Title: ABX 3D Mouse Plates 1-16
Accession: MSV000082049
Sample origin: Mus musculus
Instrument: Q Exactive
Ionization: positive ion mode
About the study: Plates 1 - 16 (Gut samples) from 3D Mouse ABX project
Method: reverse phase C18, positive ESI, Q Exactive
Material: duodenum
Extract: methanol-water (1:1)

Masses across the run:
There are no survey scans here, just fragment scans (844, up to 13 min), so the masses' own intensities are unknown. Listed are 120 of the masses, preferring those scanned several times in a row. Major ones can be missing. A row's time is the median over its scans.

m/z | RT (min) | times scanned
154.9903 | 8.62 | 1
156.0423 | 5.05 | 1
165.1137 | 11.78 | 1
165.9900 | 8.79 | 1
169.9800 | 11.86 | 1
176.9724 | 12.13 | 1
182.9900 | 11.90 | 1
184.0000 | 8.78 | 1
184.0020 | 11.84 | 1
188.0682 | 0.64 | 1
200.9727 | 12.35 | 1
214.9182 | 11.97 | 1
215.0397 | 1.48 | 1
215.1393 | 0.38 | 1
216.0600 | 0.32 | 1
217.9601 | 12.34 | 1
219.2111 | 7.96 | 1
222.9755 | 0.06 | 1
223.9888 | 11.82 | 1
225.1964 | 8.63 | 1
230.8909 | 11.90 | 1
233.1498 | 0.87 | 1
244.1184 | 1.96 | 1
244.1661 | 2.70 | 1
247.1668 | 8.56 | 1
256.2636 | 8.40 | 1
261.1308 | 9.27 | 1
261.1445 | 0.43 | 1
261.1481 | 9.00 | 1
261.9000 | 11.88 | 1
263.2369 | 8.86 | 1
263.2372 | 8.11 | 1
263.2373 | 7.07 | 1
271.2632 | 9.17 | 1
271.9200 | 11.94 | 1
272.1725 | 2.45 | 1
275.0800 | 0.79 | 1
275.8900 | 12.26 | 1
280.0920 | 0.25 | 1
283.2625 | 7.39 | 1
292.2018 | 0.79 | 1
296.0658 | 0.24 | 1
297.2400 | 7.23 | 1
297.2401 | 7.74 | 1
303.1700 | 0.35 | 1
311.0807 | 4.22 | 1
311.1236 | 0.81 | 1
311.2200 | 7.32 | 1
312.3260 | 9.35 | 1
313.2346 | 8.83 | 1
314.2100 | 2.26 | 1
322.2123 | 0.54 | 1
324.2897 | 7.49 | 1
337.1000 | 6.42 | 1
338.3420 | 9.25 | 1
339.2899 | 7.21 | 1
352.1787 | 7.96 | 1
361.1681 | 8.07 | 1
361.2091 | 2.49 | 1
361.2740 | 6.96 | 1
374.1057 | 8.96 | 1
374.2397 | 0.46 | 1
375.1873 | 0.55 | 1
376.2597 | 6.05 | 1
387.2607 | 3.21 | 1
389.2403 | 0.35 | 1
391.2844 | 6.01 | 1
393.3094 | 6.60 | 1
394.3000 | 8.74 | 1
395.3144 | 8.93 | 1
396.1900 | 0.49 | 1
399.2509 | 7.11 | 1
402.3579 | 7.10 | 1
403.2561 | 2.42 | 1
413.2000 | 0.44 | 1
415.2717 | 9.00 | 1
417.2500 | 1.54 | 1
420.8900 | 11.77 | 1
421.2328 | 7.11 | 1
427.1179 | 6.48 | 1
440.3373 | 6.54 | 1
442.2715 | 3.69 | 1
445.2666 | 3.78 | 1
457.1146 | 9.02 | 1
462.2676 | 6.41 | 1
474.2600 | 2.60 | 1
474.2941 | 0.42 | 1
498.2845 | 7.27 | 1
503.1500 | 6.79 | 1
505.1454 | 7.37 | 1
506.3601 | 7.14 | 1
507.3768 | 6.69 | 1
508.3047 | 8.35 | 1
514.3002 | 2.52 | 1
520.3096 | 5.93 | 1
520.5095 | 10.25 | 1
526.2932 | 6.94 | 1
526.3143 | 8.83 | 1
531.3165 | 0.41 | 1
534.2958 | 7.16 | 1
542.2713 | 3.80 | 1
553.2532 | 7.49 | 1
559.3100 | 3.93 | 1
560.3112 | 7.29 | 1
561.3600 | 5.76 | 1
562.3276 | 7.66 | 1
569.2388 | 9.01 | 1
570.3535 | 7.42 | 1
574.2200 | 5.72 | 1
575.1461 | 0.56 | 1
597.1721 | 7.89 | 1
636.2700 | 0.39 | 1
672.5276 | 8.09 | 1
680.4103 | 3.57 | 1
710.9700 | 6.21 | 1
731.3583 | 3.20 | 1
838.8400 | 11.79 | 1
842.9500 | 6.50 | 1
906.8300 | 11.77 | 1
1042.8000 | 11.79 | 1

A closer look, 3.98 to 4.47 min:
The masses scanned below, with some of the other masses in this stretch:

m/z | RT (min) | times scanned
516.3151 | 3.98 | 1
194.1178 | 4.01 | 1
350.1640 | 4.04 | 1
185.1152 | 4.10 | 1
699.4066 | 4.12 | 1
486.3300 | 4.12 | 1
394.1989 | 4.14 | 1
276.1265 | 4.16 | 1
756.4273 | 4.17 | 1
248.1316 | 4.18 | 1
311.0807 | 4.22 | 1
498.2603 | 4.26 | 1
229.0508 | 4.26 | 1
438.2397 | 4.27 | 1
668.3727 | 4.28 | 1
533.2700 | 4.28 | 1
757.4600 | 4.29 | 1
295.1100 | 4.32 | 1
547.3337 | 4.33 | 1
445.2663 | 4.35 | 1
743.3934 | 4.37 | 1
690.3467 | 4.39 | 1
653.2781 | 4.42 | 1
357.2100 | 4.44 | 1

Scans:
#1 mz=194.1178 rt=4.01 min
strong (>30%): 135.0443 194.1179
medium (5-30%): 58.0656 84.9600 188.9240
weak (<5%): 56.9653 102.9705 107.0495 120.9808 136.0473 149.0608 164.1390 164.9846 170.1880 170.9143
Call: Composition C11H16NO2+; not identified further. (p = 1.00).
Fragment ions: 58.0656: C3H8N+ (C8H8O2 lost); 135.0443: C8H7O2+ (C3H9N lost); 194.1179: C11H16NO2+ (precursor)
Ranked candidates for C11H16NO2 [M]+: (4-carboxyphenyl)methyl-trimethylazanium, C[N+](C)(C)Cc1ccc(C(=O)O)cc1 (0.32); (3-carboxyphenyl)methyl-trimethylazanium, C[N+](C)(C)Cc1cccc(C(=O)O)c1 (0.05); none of these (0.63)

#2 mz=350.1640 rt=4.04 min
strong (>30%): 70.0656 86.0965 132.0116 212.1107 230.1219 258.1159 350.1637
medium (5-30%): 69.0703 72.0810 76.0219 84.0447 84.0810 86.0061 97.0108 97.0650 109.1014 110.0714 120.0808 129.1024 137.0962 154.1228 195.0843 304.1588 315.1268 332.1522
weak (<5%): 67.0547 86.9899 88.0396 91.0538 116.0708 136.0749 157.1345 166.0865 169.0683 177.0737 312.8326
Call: Ion C15H28NO6S+, likely [M+H]+ of C15H27NO6S; structure open. (p = 0.90).
Fragment ions: 67.0547: C5H7+; 69.0703: C5H9+; 70.0656: C4H8N+; 72.0810: C4H10N+; 76.0219: C2H6NS+; 84.0447: C4H6NO+; 84.0810: C5H10N+; 86.0061: C3H4NS+; 86.0965: C5H12N+; 86.9899: C3H3OS+; 91.0538: C7H7+; 97.0108: C5H5S+; 97.0650: C6H9O+; 109.1014: C8H13+; 116.0708: C5H10NO2+; 120.0808: C8H10N+; 132.0116: C4H6NO2S+; 137.0962: C9H13O+; 154.1228: C9H16NO+ (C6H12O5S lost); 166.0865: C9H12NO2+; 169.0683: C9H13OS+ (C6H15NO5 lost); 177.0737: C11H13S+; 212.1107: C11H18NOS+ (C4H10O5 lost); 230.1219: C11H20NO2S+ (C4H8O4 lost); 258.1159: C12H20NO3S+ (C3H8O3 lost); 304.1588: C14H26NO4S+ (CH2O2 lost); 315.1268: C15H23O5S+ (H2O + NH3 lost); 332.1522: C15H26NO5S+ (H2O lost); 350.1637: C15H28NO6S+ (precursor)
Ranked candidates for C15H27NO6S [M+H]+: O=C(CCCCCCCC1NC(C(=O)O)CS1)OCC(O)CO (in silico) (0.21); none of these (0.79)

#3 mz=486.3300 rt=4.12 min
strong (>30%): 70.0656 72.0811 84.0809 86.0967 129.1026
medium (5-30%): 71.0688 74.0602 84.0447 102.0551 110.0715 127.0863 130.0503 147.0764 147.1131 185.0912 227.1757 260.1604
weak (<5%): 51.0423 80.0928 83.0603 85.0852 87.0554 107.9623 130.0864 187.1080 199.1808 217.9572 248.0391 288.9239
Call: Ion C23H44N5O6+, likely [M+H]+ of C23H43N5O6; structure open. (p = 0.94).
Fragment ions: 70.0656: C4H8N+; 72.0811: C4H10N+; 74.0602: C3H8NO+; 84.0447: C4H6NO+; 84.0809: C5H10N+; 86.0967: C5H12N+; 87.0554: C3H7N2O+; 102.0551: C4H8NO2+; 110.0715: C5H8N3+; 127.0863: C6H11N2O+; 129.1026: C6H13N2O+; 130.0503: C5H8NO3+; 147.0764: C5H11N2O3+; 147.1131: C6H15N2O2+; 187.1080: C8H15N2O3+; 199.1808: C11H23N2O+; 227.1757: C12H23N2O2+; 260.1604: C11H22N3O4+

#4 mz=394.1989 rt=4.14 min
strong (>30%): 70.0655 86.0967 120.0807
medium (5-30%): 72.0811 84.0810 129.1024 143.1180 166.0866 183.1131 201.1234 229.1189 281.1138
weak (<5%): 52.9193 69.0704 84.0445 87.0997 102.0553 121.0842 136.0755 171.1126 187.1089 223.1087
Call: Ion C19H28N3O6+, likely [M+H]+ of C19H27N3O6; structure open. (p = 0.97).
Fragment ions: 70.0655: C4H8N+; 72.0811: C4H10N+; 84.0810: C5H10N+; 86.0967: C5H12N+; 120.0807: C8H10N+; 129.1024: C6H13N2O+; 136.0755: C8H10NO+; 143.1180: C7H15N2O+; 166.0866: C9H12NO2+; 183.1131: C9H15N2O2+; 201.1234: C9H17N2O3+ (C10H11NO3 lost); 229.1189: C10H17N2O4+ (C9H11NO2 lost); 281.1138: C13H17N2O5+ (C6H11NO lost)

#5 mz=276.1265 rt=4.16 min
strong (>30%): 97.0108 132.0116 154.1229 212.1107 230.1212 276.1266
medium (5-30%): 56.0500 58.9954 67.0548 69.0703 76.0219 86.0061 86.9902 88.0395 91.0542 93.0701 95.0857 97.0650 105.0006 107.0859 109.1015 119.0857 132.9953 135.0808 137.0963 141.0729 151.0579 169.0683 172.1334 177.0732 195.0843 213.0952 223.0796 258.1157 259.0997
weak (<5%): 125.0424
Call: Tentatively 2-(7-carboxyheptyl)-1,3-thiazolidine-4-carboxylic acid, O=C(O)CCCCCCCC1NC(C(=O)O)CS1 (C12H21NO4S, [M+H]+). (p = 0.68). Likely class: Carboxylic acids and derivatives.
Fragment ions: 56.0500: C3H6N+; 58.9954: C2H3S+; 67.0548: C5H7+; 69.0703: C5H9+; 76.0219: C2H6NS+; 86.0061: C3H4NS+ (C9H18O4 lost); 86.9902: C3H3OS+ (C9H19NO3 lost); 88.0395: C3H6NO2+ (C9H16O2S lost); 91.0542: C7H7+; 93.0701: C7H9+ (C5H13NO4S lost); 95.0857: C7H11+ (C5H11NO4S lost); 97.0108: C5H5S+ (C7H17NO4 lost); 97.0650: C6H9O+ (C6H13NO3S lost); 105.0006: C3H5O2S+ (C9H17NO2 lost); 107.0859: C8H11+ (C4H11NO4S lost); 109.1015: C8H13+ (C4H9NO4S lost); 119.0857: C9H11+; 125.0424: C7H9S+ (C5H13NO4 lost); 132.0116: C4H6NO2S+ (C8H16O2 lost); 132.9953: C4H5O3S+ (C8H17NO lost); 135.0808: C9H11O+; 137.0963: C9H13O+ (C3H9NO3S lost); 141.0729: C8H13S+ (C4H9NO4 lost); 151.0579: C9H11S+; 154.1229: C9H16NO+ (C3H6O3S lost); 169.0683: C9H13OS+ (C3H9NO3 lost); 172.1334: C9H18NO2+ (C3H4O2S lost); 177.0732: C11H13S+; 195.0843: C11H15OS+; 212.1107: C11H18NOS+ (CH2O2 + H2O lost); 213.0952: C11H17O2S+ (CH5NO2 lost); 223.0796: C12H15O2S+ (2 H2O + NH3 lost); 230.1212: C11H20NO2S+ (CH2O2 lost); 258.1157: C12H20NO3S+ (H2O lost); 259.0997: C12H19O4S+ (NH3 lost); 276.1266: C12H22NO4S+ (precursor)
Ranked candidates for C12H21NO4S [M+H]+: 2-(7-carboxyheptyl)-1,3-thiazolidine-4-carboxylic acid, O=C(O)CCCCCCCC1NC(C(=O)O)CS1 (0.68); none of these (0.32)

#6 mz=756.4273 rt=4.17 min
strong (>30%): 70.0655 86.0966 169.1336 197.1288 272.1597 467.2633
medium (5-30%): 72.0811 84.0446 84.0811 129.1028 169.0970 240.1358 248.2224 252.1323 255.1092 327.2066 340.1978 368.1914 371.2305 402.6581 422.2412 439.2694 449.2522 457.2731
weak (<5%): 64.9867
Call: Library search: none. No confident formula. Low-mass fragments fit 169.1336 C9H17N2O+, 129.1028 C6H13N2O+, 86.0966 C5H12N+, 84.0811 C5H10N+, 84.0446 C4H6NO+, 72.0811 C4H10N+, 70.0655 C4H8N+.

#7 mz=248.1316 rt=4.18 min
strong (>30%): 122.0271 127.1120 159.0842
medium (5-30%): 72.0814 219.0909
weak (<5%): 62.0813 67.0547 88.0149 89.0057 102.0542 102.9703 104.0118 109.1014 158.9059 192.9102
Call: Ion C11H22NO3S+, likely [M+H]+ of C11H21NO3S; structure open. (p = 0.98). Likely class: Carboxylic acids and derivatives.
Fragment ions: 67.0547: C5H7+ (C6H15NO3S lost); 72.0814: C4H10N+ (C7H12O3S lost); 89.0057: C3H5OS+ (C8H17NO2 lost); 102.0542: C4H8NO2+ (C7H14OS lost); 109.1014: C8H13+ (C3H9NO3S lost); 122.0271: C3H8NO2S+ (C8H14O lost); 127.1120: C8H15O+ (C3H7NO2S lost); 159.0842: C8H15OS+ (C3H7NO2 lost)
Ranked candidates for C11H21NO3S [M+H]+: CCCCCC(=O)CCSCC(N)C(=O)O (in silico) (0.10); none of these (0.90)

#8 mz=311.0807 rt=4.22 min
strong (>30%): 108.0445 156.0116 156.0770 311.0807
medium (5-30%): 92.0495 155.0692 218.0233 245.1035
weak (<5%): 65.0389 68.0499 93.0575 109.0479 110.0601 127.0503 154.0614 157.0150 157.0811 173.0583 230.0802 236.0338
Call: Sulfadimethoxine, C12H14N4O4S, [M+H]+, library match (level 2). SMILES c1(OC)nc(NS(=O)(=O)c2ccc(N)cc2)cc(OC)n1 Ambiguous: Sulfadoxine (COc1ncnc(NS(=O)(=O)c2ccc(N)cc2)c1OC) fits too.
Fragment ions: 65.0389: C5H5+; 92.0495: C6H6N+; 108.0445: C6H6NO+; 110.0601: C6H8NO+; 127.0503: C5H7N2O2+ (C7H8N2O2S lost); 154.0614: C6H8N3O2+ (C6H7NO2S lost); 156.0116: C6H6NO2S+ (C6H9N3O2 lost); 156.0770: C6H10N3O2+ (C6H5NO2S lost); 218.0233: C6H8N3O4S+ (C6H7N lost); 245.1035: C12H13N4O2+ (H2O2S lost); 311.0807: C12H15N4O4S+ (precursor)

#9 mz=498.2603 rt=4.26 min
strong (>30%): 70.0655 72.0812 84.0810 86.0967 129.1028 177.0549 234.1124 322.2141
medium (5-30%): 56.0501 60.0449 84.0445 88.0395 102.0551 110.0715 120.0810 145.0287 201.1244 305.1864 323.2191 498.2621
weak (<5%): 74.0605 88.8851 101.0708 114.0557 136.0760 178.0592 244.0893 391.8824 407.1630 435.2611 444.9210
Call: Ion C27H36N3O6+, likely [M+H]+ of C27H35N3O6; structure open. (p = 0.97).
Fragment ions: 56.0501: C3H6N+; 60.0449: C2H6NO+; 70.0655: C4H8N+; 72.0812: C4H10N+; 74.0605: C3H8NO+; 84.0445: C4H6NO+; 84.0810: C5H10N+; 86.0967: C5H12N+; 88.0395: C3H6NO2+; 102.0551: C4H8NO2+; 110.0715: C5H8N3+; 120.0810: C8H10N+; 129.1028: C6H13N2O+; 136.0760: C8H10NO+; 145.0287: C9H5O2+; 177.0549: C10H9O3+; 201.1244: C9H17N2O3+; 234.1124: C13H16NO3+; 305.1864: C17H25N2O3+ (C10H11NO3 lost); 322.2141: C17H28N3O3+ (C10H8O3 lost); 498.2621: C27H36N3O6+ (precursor)
Ranked candidates for C27H35N3O6 [M+H]+: Di-feruloyl-spermidine, COc1cc(C=CC(=O)NCCCCNCCCNC(=O)C=Cc2ccc(O)c(OC)c2)ccc1O (0.12); COc1cc(C=CC(=O)NCCCN(CCCCN)C(=O)C=Cc2ccc(O)c(OC)c2)ccc1O (0.05); COc1cc(C=CC(=O)NCCCCN(CCCN)C(=O)C=Cc2ccc(O)c(OC)c2)ccc1O (0.04); none of these (0.79)

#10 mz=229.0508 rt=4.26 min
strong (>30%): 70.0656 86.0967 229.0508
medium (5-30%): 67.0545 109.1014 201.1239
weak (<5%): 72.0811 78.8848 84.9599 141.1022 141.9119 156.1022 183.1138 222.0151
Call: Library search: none. No confident formula. Low-mass fragments fit 70.0656 C4H8N+.

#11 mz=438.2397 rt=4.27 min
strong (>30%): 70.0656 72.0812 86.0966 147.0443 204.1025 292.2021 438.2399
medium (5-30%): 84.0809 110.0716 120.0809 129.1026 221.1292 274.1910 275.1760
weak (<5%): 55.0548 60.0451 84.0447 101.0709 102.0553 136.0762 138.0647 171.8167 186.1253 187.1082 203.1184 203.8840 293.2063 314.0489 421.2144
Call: Tentatively Dicoumaroyl Spermidine, O=C(C=Cc1ccc(O)cc1)NCCCCNCCCNC(=O)C=Cc1ccc(O)cc1 (C25H31N3O4, [M+H]+). (p = 0.66).
Fragment ions: 55.0548: C4H7+; 70.0656: C4H8N+; 72.0812: C4H10N+; 84.0447: C4H6NO+; 84.0809: C5H10N+; 86.0966: C5H12N+; 102.0553: C4H8NO2+; 110.0716: C5H8N3+; 120.0809: C8H10N+; 129.1026: C6H13N2O+; 147.0443: C9H7O2+; 187.1082: C8H15N2O3+; 204.1025: C12H14NO2+; 221.1292: C12H17N2O2+; 274.1910: C16H24N3O+ (C9H8O3 lost); 275.1760: C16H23N2O2+ (C9H9NO2 lost); 292.2021: C16H26N3O2+ (C9H6O2 lost); 421.2144: C25H29N2O4+ (NH3 lost); 438.2399: C25H32N3O4+ (precursor)
Ranked candidates for C25H31N3O4 [M+H]+: Dicoumaroyl Spermidine, O=C(C=Cc1ccc(O)cc1)NCCCCNCCCNC(=O)C=Cc1ccc(O)cc1 (0.66); O=C1CC(c2ccc(O)cc2)NCCCN(C(=O)C=Cc2ccc(O)cc2)CCCCN1 (0.05); NCCCNCCCCN(C(=O)C=Cc1ccc(O)cc1)C(=O)C=Cc1ccc(O)cc1 (0.03); none of these (0.26)

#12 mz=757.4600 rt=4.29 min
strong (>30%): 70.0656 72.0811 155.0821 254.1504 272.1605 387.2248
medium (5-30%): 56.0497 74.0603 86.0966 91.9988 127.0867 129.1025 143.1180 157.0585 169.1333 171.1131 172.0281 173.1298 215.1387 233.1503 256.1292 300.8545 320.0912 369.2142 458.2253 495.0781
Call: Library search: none. Ranked ion formulas (unconfirmed): C37H65N4O12+, score 0.38. Low-mass fragments fit 171.1131 C8H15N2O2+, 155.0821 C7H11N2O2+, 143.1180 C7H15N2O+, 129.1025 C6H13N2O+, 127.0867 C6H11N2O+, 86.0966 C5H12N+, 74.0603 C3H8NO+, 72.0811 C4H10N+, 70.0656 C4H8N+, 56.0497 C3H6N+.

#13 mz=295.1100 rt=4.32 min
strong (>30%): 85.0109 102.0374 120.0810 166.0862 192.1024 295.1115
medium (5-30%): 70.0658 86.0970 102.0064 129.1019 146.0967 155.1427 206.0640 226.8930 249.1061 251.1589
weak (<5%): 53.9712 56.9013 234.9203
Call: Ion C14H19N2O3S+, likely [M+H]+ of C14H18N2O3S; structure open. (p = 0.91).
Fragment ions: 70.0658: C4H8N+; 85.0109: C4H5S+; 86.0970: C5H12N+; 102.0374: C4H8NS+ (C10H11NO3 lost); 120.0810: C8H10N+ (C6H9NO3S lost); 129.1019: C6H13N2O+ (C8H6O2S lost); 146.0967: C10H12N+ (C4H7NO3S lost); 166.0862: C9H12NO2+ (C5H7NOS lost); 192.1024: C11H14NO2+ (C3H5NOS lost); 206.0640: C11H12NOS+ (C3H7NO2 lost); 249.1061: C13H17N2OS+ (CH2O2 lost); 295.1115: C14H19N2O3S+ (precursor)
Ranked candidates for C14H18N2O3S [M+H]+: CC1NC(C(=O)NC(Cc2ccccc2)C(=O)O)CS1 (0.20); none of these (0.80)

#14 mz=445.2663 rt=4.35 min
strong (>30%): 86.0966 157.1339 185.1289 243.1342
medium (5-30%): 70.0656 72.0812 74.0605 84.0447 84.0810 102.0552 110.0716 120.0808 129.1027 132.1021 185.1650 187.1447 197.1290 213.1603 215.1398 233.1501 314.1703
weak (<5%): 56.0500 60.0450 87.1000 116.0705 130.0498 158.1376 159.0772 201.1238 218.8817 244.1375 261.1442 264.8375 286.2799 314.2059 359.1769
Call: Ion C20H37N4O7+, likely [M+H]+ of C20H36N4O7; structure open. (p = 1.00). Likely class: Polypeptides.
Fragment ions: 70.0656: C4H8N+; 72.0812: C4H10N+; 74.0605: C3H8NO+; 84.0447: C4H6NO+; 84.0810: C5H10N+; 86.0966: C5H12N+; 102.0552: C4H8NO2+; 110.0716: C5H8N3+; 120.0808: C8H10N+; 129.1027: C6H13N2O+; 132.1021: C6H14NO2+; 157.1339: C8H17N2O+; 185.1289: C9H17N2O2+; 185.1650: C10H21N2O+; 187.1447: C9H19N2O2+; 197.1290: C10H17N2O2+; 213.1603: C11H21N2O2+; 215.1398: C10H19N2O3+; 233.1501: C10H21N2O4+; 243.1342: C11H19N2O4+

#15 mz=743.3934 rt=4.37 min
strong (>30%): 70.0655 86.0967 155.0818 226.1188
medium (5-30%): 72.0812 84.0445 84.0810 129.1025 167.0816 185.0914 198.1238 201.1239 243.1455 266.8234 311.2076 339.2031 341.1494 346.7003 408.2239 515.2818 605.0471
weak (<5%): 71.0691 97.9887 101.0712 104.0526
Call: Ion C32H55N8O12+, likely [M+H]+ of C32H54N8O12; structure open. (p = 0.95).
Fragment ions: 70.0655: C4H8N+; 72.0812: C4H10N+; 84.0445: C4H6NO+; 84.0810: C5H10N+; 86.0967: C5H12N+; 101.0712: C4H9N2O+; 129.1025: C6H13N2O+; 155.0818: C7H11N2O2+; 167.0816: C8H11N2O2+; 198.1238: C9H16N3O2+; 201.1239: C9H17N2O3+; 226.1188: C10H16N3O3+; 243.1455: C10H19N4O3+; 341.1494: C19H21N2O4+

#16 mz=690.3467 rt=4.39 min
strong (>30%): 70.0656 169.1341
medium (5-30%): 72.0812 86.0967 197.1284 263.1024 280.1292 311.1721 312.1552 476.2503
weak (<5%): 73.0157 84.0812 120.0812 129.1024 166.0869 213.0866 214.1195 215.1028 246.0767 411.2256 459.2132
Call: Ion C32H48N7O10+, likely [M+H]+ of C32H47N7O10; structure open. (p = 0.97). Likely class: Carboxylic acids and derivatives.
Fragment ions: 70.0656: C4H8N+; 72.0812: C4H10N+; 84.0812: C5H10N+; 86.0967: C5H12N+; 129.1024: C6H13N2O+; 169.1341: C9H17N2O+; 197.1284: C10H17N2O2+; 215.1028: C9H15N2O4+; 263.1024: C13H15N2O4+; 280.1292: C13H18N3O4+; 311.1721: C14H23N4O4+; 312.1552: C14H22N3O5+
Ranked candidates for C32H47N7O10 [M+H]+: CC(C)C(N)C(=O)NC(CC(=O)O)C(=O)N1CCCC1C(=O)NC(C(=O)NC(CC(N)=O)C(=O)NC(Cc1ccccc1)C(=O)O)C(C)C (in silico) (0.21); none of these (0.79)

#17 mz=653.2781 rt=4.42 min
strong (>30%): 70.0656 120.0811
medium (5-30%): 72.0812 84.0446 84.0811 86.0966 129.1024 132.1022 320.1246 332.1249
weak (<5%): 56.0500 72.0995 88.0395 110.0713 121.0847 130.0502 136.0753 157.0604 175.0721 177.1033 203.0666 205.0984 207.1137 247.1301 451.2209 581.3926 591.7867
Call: Composition C28H41N6O12+; not identified further. (p = 0.97).
Fragment ions: 70.0656: C4H8N+; 72.0812: C4H10N+; 84.0446: C4H6NO+; 84.0811: C5H10N+; 86.0966: C5H12N+; 120.0811: C8H10N+; 129.1024: C6H13N2O+; 132.1022: C6H14NO2+; 320.1246: C15H18N3O5+; 332.1249: C16H18N3O5+

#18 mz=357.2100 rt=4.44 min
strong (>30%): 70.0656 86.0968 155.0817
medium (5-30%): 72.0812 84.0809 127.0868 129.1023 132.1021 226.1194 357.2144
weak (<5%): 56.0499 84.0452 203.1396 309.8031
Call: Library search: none. No confident formula. Low-mass fragments fit 155.0817 C7H11N2O2+, 132.1021 C6H14NO2+, 129.1023 C6H13N2O+, 127.0868 C6H11N2O+, 86.0968 C5H12N+, 84.0809 C5H10N+, 72.0812 C4H10N+, 70.0656 C4H8N+.

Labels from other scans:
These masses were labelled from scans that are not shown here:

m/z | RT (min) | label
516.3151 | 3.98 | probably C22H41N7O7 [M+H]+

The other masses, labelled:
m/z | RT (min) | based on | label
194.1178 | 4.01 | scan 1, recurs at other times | C11H16NO2+ (perhaps background, or a peak's tail)
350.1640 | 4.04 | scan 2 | probably C15H27NO6S [M+H]+
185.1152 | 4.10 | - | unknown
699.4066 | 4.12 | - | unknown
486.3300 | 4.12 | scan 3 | probably C23H43N5O6 [M+H]+
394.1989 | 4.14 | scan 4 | probably C19H27N3O6 [M+H]+
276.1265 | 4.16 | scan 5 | tentatively 2-(7-carboxyheptyl)-1,3-thiazolidine-4-carboxylic acid, C12H21NO4S [M+H]+
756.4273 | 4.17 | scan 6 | unknown
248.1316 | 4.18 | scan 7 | probably C11H21NO3S [M+H]+
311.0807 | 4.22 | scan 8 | putatively Sulfadimethoxine or an isomer, C12H14N4O4S [M+H]+, often an added standard
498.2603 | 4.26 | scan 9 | probably C27H35N3O6 [M+H]+
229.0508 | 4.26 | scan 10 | unknown
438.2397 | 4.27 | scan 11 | tentatively Dicoumaroyl Spermidine, C25H31N3O4 [M+H]+
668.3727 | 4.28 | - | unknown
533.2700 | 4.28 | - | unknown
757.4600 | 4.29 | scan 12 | unknown
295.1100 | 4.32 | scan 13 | probably C14H18N2O3S [M+H]+
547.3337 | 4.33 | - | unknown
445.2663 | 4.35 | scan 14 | probably C20H36N4O7 [M+H]+
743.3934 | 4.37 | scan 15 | probably C32H54N8O12 [M+H]+
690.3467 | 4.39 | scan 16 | probably C32H47N7O10 [M+H]+
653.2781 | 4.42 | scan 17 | C28H41N6O12+
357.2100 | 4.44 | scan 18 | unknown